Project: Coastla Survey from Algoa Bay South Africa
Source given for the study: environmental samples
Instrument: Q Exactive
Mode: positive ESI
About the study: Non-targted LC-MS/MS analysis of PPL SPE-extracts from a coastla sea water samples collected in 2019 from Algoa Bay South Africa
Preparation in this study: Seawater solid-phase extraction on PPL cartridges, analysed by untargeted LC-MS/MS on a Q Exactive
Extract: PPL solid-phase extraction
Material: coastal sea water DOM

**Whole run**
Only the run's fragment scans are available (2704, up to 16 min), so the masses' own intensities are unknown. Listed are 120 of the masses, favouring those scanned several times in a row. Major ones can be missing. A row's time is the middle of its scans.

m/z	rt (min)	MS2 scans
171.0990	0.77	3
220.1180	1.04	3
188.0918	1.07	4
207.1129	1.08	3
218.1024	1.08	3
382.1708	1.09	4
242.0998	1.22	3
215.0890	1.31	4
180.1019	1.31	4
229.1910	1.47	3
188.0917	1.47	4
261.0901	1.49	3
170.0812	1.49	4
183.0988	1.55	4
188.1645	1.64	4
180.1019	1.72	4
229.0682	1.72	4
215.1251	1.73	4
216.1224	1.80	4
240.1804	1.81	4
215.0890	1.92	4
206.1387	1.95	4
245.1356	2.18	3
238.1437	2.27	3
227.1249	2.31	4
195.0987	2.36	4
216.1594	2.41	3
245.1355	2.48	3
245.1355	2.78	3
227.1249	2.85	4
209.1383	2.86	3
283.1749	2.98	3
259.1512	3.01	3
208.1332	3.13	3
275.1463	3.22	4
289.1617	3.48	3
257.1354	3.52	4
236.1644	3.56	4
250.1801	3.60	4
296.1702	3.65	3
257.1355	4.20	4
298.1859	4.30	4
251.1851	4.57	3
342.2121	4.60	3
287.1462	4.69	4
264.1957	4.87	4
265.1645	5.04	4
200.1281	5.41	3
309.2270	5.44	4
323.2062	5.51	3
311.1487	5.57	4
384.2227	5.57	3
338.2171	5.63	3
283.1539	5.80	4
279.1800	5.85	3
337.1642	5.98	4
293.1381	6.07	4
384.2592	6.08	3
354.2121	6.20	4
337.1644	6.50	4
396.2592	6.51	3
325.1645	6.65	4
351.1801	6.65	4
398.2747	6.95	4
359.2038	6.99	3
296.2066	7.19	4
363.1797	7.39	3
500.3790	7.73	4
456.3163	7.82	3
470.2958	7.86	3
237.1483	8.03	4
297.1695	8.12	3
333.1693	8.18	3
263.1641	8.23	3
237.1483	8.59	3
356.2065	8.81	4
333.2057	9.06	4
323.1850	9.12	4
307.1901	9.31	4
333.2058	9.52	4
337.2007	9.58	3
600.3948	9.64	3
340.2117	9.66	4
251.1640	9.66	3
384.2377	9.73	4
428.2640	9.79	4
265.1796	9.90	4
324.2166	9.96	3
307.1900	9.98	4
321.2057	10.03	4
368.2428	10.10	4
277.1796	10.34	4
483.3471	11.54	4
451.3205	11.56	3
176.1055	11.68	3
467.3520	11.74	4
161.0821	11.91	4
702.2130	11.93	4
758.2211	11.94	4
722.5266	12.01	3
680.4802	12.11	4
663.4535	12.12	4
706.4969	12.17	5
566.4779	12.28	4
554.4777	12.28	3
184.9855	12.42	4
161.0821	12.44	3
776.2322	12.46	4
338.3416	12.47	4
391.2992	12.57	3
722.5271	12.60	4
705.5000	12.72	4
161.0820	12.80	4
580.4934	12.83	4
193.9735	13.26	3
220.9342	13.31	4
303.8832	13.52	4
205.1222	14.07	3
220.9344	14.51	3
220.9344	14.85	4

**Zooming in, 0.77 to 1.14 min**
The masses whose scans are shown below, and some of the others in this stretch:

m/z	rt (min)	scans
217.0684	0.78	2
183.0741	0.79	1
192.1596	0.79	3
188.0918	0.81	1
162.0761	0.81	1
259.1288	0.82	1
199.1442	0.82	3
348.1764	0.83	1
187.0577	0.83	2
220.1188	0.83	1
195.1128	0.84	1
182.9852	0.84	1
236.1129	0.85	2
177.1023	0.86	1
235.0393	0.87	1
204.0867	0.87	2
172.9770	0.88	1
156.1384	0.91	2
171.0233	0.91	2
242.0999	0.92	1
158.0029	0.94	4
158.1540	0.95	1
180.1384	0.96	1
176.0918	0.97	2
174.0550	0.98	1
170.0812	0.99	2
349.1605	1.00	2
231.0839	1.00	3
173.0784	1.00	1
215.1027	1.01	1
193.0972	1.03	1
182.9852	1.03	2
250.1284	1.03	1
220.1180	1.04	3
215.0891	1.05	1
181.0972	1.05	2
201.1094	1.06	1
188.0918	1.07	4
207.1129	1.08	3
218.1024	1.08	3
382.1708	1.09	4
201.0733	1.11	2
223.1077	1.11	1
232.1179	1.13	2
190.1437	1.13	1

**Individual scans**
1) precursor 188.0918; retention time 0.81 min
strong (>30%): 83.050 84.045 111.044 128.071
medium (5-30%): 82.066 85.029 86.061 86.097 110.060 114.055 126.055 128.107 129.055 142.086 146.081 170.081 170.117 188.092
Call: The ion is C8H14NO4+. Likely class: Organooxygen compounds. Possibly formed in the source.
Peak formulas, by exact mass: 188.092: precursor | 170.081: C8H12NO3+ | 146.081: C6H12NO3+ | 142.086: C7H12NO2+ | 129.055: C6H9O3+ | 128.071: C6H10NO2+ | 126.055: C6H8NO2+ | 114.055: C5H8NO2+ | 111.044: C6H7O2+ | 110.060: C6H8NO+ | 86.097: C5H12N+ | 86.061: C4H8NO+ | 85.029: C4H5O2+ | 84.045: C4H6NO+ | 83.050: C5H7O+ | 82.066: C5H8N+

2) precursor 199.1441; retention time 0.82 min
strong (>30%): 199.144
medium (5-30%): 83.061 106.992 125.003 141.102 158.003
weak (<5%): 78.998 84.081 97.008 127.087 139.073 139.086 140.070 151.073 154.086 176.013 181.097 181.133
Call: Ion formula probably C10H19N2O2+. This ion alone may not settle the call.

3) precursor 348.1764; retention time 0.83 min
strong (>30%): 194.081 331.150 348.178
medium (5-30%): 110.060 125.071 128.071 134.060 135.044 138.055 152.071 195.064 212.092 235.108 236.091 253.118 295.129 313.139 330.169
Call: Ion formula probably C14H26N3O7+.
Peak formulas, by exact mass: 348.178: precursor | 331.150: C14H23N2O7+ | 313.139: C14H21N2O6+ | 295.129: C14H19N2O5+ | 253.118: C12H17N2O4+ | 236.091: C12H14NO4+ | 235.108: C12H15N2O3+ | 212.092: C10H14NO4+ | 152.071: C8H10NO2+ | 138.055: C7H8NO2+ | 135.044: C8H7O2+ | 134.060: C8H8NO+ | 128.071: C6H10NO2+ | 125.071: C6H9N2O+ | 110.060: C6H8NO+

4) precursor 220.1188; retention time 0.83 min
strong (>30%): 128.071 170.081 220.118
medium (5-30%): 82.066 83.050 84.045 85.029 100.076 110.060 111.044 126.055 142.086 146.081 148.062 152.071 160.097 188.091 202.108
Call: C9H18NO5+; most likely C9H17NO5 as [M+H]+. No structure assigned. Likely class: Organooxygen compounds.
Peak formulas, by exact mass: 220.118: precursor | 202.108: C9H16NO4+ | 188.091: C8H14NO4+ | 170.081: C8H12NO3+ | 160.097: C7H14NO3+ | 152.071: C8H10NO2+ | 146.081: C6H12NO3+ | 142.086: C7H12NO2+ | 128.071: C6H10NO2+ | 126.055: C6H8NO2+ | 111.044: C6H7O2+ | 110.060: C6H8NO+ | 100.076: C5H10NO+ | 85.029: C4H5O2+ | 84.045: C4H6NO+ | 83.050: C5H7O+ | 82.066: C5H8N+

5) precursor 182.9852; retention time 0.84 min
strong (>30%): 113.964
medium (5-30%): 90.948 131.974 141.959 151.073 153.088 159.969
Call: Likely inorganic or metal-containing ion.

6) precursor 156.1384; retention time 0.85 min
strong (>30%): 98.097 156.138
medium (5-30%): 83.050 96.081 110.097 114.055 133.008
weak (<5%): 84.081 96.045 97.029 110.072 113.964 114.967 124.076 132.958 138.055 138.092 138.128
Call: C9H18NO+; most likely C9H17NO as [M+H]+. No structure assigned.
Peak formulas, by exact mass: 156.138: precursor | 138.128: C9H16N+ | 110.097: C7H12N+ | 98.097: C6H12N+ | 96.081: C6H10N+ | 84.081: C5H10N+ | 83.050: C5H7O+

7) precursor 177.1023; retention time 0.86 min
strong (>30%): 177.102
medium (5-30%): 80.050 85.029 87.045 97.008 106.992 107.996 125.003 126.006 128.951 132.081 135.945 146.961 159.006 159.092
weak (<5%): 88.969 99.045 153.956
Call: Ion formula probably C10H13N2O+.

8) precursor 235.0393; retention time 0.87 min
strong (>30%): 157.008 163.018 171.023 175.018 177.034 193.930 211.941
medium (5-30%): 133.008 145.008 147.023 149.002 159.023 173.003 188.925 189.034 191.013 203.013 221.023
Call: Losses from the precursor: CH4O to 203.013, CH2O2 to 189.034, C2H4O2 to 175.018, CH2O2 + H2O to 171.023.

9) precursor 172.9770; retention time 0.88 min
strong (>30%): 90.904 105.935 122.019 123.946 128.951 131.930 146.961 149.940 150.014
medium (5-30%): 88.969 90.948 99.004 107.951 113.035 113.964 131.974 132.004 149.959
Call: Likely inorganic or metal-containing ion.

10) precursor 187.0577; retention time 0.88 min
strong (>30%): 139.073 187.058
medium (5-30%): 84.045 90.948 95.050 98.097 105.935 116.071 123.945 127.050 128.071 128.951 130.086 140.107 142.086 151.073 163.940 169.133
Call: Ion formula probably C6H12NaO5+. This ion alone may not settle the call.

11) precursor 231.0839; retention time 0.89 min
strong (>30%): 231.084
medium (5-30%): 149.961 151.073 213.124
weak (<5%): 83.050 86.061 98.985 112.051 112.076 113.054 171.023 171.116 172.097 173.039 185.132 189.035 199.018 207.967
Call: Fragments with one fitting formula: 112.076 C6H10NO+, 112.051 C4H6N3O+.

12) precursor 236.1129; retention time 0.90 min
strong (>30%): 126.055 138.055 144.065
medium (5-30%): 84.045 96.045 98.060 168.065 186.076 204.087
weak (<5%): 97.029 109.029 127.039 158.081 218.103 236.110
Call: Likely Methyl 2-acetamido-2-deoxy-glucopyranoside, COC1OC(CO)C(O)C(O)C1NC(C)=O or a close isomer (C9H17NO6, [M+H]+). Likely class: Organooxygen compounds.
Peak formulas, by exact mass: 236.110: precursor | 204.087: C8H14NO5+ | 186.076: C8H12NO4+ | 168.065: C8H10NO3+ | 144.065: C6H10NO3+ | 138.055: C7H8NO2+ | 126.055: C6H8NO2+ | 98.060: C5H8NO+ | 96.045: C5H6NO+ | 84.045: C4H6NO+

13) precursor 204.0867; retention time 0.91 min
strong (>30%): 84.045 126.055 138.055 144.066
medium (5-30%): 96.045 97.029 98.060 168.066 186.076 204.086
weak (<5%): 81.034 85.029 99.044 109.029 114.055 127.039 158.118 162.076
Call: The ion is C8H14NO5+. Likely class: Organooxygen compounds. Possibly formed in the source.
Peak formulas, by exact mass: 204.086: precursor | 186.076: C8H12NO4+ | 168.066: C8H10NO3+ | 144.066: C6H10NO3+ | 138.055: C7H8NO2+ | 127.039: C6H7O3+ | 126.055: C6H8NO2+ | 109.029: C6H5O2+ | 98.060: C5H8NO+ | 97.029: C5H5O2+ | 96.045: C5H6NO+ | 84.045: C4H6NO+

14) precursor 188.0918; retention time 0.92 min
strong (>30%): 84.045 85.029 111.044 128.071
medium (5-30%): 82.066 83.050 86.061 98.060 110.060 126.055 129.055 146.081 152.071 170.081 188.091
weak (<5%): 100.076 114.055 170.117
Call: The ion is C8H14NO4+. Likely class: Organooxygen compounds. Possibly formed in the source.
Peak formulas, by exact mass: 188.091: precursor | 170.081: C8H12NO3+ | 152.071: C8H10NO2+ | 146.081: C6H12NO3+ | 129.055: C6H9O3+ | 128.071: C6H10NO2+ | 126.055: C6H8NO2+ | 111.044: C6H7O2+ | 110.060: C6H8NO+ | 98.060: C5H8NO+ | 86.061: C4H8NO+ | 85.029: C4H5O2+ | 84.045: C4H6NO+ | 83.050: C5H7O+ | 82.066: C5H8N+

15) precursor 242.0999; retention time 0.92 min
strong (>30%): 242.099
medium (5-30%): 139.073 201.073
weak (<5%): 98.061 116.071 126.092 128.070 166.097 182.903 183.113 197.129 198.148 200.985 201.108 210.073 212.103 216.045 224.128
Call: C9H17NNaO5+; most likely C9H17NO5 as [M+Na]+. No structure assigned. Likely class: Organooxygen compounds. This ion alone may not settle the call.
Peak formulas, by exact mass: 242.099: precursor | 210.073: C8H13NNaO4+ | 201.073: C7H14NaO5+ | 139.073: C6H12NaO2+ | 128.070: C6H10NO2+ | 126.092: C7H12NO+ | 116.071: C5H10NO2+ | 98.061: C5H8NO+

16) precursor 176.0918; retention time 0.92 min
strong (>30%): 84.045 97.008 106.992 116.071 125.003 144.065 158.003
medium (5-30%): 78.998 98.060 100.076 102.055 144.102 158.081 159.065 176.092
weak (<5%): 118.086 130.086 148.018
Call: C7H14NO4+; most likely C7H13NO4 as [M+H]+. No structure assigned. Some main peaks are unassigned, so the spectrum may be mixed.

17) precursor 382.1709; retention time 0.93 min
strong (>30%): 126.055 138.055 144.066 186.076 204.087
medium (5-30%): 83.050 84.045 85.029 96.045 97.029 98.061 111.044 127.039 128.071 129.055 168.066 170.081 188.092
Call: C15H28NO10+; most likely C15H27NO10 as [M+H]+. No structure assigned. Likely class: Organooxygen compounds.
Peak formulas, by exact mass: 204.087: C8H14NO5+ | 188.092: C8H14NO4+ | 186.076: C8H12NO4+ | 170.081: C8H12NO3+ | 168.066: C8H10NO3+ | 144.066: C6H10NO3+ | 138.055: C7H8NO2+ | 129.055: C6H9O3+ | 128.071: C6H10NO2+ | 127.039: C6H7O3+ | 126.055: C6H8NO2+ | 111.044: C6H7O2+ | 98.061: C5H8NO+ | 97.029: C5H5O2+ | 96.045: C5H6NO+ | 85.029: C4H5O2+ | 84.045: C4H6NO+ | 83.050: C5H7O+

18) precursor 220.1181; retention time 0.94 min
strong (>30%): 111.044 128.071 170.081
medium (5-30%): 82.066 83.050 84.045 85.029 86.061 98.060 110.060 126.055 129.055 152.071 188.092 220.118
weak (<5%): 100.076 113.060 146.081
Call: C9H18NO5+; most likely C9H17NO5 as [M+H]+. No structure assigned. Likely class: Organooxygen compounds.
Peak formulas, by exact mass: 220.118: precursor | 188.092: C8H14NO4+ | 170.081: C8H12NO3+ | 152.071: C8H10NO2+ | 146.081: C6H12NO3+ | 129.055: C6H9O3+ | 128.071: C6H10NO2+ | 126.055: C6H8NO2+ | 113.060: C6H9O2+ | 111.044: C6H7O2+ | 110.060: C6H8NO+ | 98.060: C5H8NO+ | 86.061: C4H8NO+ | 85.029: C4H5O2+ | 84.045: C4H6NO+ | 83.050: C5H7O+ | 82.066: C5H8N+

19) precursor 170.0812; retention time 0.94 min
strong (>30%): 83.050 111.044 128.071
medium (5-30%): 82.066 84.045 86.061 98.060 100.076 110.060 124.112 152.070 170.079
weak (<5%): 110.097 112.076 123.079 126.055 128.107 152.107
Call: The ion is C8H12NO3+. Possibly formed in the source.
Peak formulas, by exact mass: 170.079: precursor | 152.070: C8H10NO2+ | 128.071: C6H10NO2+ | 126.055: C6H8NO2+ | 111.044: C6H7O2+ | 110.060: C6H8NO+ | 100.076: C5H10NO+ | 98.060: C5H8NO+ | 86.061: C4H8NO+ | 84.045: C4H6NO+ | 83.050: C5H7O+ | 82.066: C5H8N+

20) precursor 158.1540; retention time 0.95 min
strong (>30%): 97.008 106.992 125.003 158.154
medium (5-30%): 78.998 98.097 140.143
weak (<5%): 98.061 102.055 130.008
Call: C9H20NO+; most likely C9H19NO as [M+H]+. No structure assigned. Some main peaks are unassigned, so the spectrum may be mixed.

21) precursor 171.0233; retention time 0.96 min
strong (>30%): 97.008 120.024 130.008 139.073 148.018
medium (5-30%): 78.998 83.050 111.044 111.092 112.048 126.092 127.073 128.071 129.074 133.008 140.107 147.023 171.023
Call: Fragments with one fitting formula: 111.044 C6H7O2+.

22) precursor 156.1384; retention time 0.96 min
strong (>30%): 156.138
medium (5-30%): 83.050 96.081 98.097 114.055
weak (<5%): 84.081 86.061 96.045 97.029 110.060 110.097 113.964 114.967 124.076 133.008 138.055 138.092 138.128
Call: C9H18NO+; most likely C9H17NO as [M+H]+. No structure assigned.
Peak formulas, by exact mass: 156.138: precursor | 138.128: C9H16N+ | 110.097: C7H12N+ | 98.097: C6H12N+ | 96.081: C6H10N+ | 86.061: C4H8NO+ | 84.081: C5H10N+ | 83.050: C5H7O+

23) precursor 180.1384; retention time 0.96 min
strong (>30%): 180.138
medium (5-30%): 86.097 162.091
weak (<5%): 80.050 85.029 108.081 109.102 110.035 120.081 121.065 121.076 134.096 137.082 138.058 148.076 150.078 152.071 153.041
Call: Ion formula probably C11H18NO+.

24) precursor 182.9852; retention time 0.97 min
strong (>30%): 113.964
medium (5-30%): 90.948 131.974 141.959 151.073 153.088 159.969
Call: Likely inorganic or metal-containing ion.

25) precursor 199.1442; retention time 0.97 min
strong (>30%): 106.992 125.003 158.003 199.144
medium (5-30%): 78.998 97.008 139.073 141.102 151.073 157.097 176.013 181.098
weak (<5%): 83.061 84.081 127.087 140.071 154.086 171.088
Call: Ion formula probably C10H19N2O2+. Possibly formed in the source. Some main peaks are unassigned, so the spectrum may be mixed.

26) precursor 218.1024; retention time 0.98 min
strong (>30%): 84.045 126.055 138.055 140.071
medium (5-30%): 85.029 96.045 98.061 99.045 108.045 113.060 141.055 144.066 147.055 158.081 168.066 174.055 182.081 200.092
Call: The ion is C9H16NO5+.
Peak formulas, by exact mass: 200.092: C9H14NO4+ | 182.081: C9H12NO3+ | 168.066: C8H10NO3+ | 158.081: C7H12NO3+ | 144.066: C6H10NO3+ | 141.055: C7H9O3+ | 140.071: C7H10NO2+ | 138.055: C7H8NO2+ | 126.055: C6H8NO2+ | 113.060: C6H9O2+ | 108.045: C6H6NO+ | 99.045: C5H7O2+ | 98.061: C5H8NO+ | 96.045: C5H6NO+ | 85.029: C4H5O2+ | 84.045: C4H6NO+

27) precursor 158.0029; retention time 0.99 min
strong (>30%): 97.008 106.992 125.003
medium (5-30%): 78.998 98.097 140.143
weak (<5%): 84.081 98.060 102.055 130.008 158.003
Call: No annotation.

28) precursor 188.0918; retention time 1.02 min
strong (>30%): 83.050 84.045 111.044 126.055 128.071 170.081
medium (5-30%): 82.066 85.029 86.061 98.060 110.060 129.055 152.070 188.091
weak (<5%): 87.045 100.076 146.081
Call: The ion is C8H14NO4+. Likely class: Organooxygen compounds. Possibly formed in the source.
Peak formulas, by exact mass: 188.091: precursor | 170.081: C8H12NO3+ | 152.070: C8H10NO2+ | 146.081: C6H12NO3+ | 129.055: C6H9O3+ | 128.071: C6H10NO2+ | 126.055: C6H8NO2+ | 111.044: C6H7O2+ | 110.060: C6H8NO+ | 100.076: C5H10NO+ | 98.060: C5H8NO+ | 86.061: C4H8NO+ | 85.029: C4H5O2+ | 84.045: C4H6NO+ | 83.050: C5H7O+ | 82.066: C5H8N+

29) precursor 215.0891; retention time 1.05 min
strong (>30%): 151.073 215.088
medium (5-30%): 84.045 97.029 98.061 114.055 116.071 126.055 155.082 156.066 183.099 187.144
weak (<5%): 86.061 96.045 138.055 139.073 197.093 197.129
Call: Ion formula probably C8H16NaO5+. This spectrum alone may not be enough to confirm it.

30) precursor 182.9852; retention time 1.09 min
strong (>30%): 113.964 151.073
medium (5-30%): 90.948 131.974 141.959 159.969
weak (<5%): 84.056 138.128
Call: Probably not a sample metabolite as such: iron adduct ion, FeC5H7N2O2+.

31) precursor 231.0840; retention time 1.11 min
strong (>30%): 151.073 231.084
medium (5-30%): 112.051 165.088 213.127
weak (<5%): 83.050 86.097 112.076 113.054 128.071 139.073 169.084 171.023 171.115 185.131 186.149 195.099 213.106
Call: Ion formula probably C8H16NaO6+. This spectrum alone may not be enough to confirm it.
Peak formulas, by exact mass: 231.084: precursor | 151.073: C7H12NaO2+ | 139.073: C6H12NaO2+

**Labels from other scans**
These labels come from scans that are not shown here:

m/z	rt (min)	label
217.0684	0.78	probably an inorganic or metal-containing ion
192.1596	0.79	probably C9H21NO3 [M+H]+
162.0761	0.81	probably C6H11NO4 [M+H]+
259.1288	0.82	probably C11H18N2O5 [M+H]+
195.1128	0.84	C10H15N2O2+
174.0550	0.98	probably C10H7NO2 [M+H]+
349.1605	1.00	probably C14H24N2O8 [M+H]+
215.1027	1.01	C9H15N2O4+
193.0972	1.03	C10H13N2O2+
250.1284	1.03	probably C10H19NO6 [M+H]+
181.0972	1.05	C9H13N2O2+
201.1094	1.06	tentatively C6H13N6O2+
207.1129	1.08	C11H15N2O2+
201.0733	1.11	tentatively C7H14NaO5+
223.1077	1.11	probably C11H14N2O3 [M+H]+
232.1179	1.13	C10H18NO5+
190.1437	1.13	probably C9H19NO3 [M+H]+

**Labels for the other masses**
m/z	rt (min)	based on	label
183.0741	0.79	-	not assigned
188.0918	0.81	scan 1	C8H14NO4+
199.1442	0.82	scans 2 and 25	tentatively C10H19N2O2+
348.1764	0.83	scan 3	tentatively C14H26N3O7+
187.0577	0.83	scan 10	tentatively C6H12NaO5+
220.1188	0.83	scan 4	probably C9H17NO5 [M+H]+
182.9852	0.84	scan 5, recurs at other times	probably an inorganic or metal-containing ion (perhaps background, or a peak's tail)
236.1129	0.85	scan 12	likely Methyl 2-acetamido-2-deoxy-glucopyranoside or an isomer, C9H17NO6 [M+H]+
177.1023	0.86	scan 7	tentatively C10H13N2O+
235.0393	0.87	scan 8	not assigned
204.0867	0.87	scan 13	C8H14NO5+
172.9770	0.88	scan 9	probably an inorganic or metal-containing ion
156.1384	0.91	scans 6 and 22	probably C9H17NO [M+H]+
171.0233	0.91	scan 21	not assigned
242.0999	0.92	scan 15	probably C9H17NO5 [M+Na]+
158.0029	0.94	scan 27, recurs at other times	not assigned (perhaps background, or a peak's tail)
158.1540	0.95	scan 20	probably C9H19NO [M+H]+ (the spectrum may be mixed)
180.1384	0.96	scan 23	tentatively C11H18NO+
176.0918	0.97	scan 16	probably C7H13NO4 [M+H]+ (the spectrum may be mixed)
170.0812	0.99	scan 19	C8H12NO3+
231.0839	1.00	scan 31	tentatively C8H16NaO6+
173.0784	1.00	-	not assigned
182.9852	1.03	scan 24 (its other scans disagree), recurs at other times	probably an inorganic or metal-containing ion (perhaps background, or a peak's tail)
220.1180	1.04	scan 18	probably C9H17NO5 [M+H]+
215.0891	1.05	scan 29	tentatively C8H16NaO5+
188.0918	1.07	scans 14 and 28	C8H14NO4+
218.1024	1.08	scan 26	C9H16NO5+
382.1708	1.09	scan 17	probably C15H27NO10 [M+H]+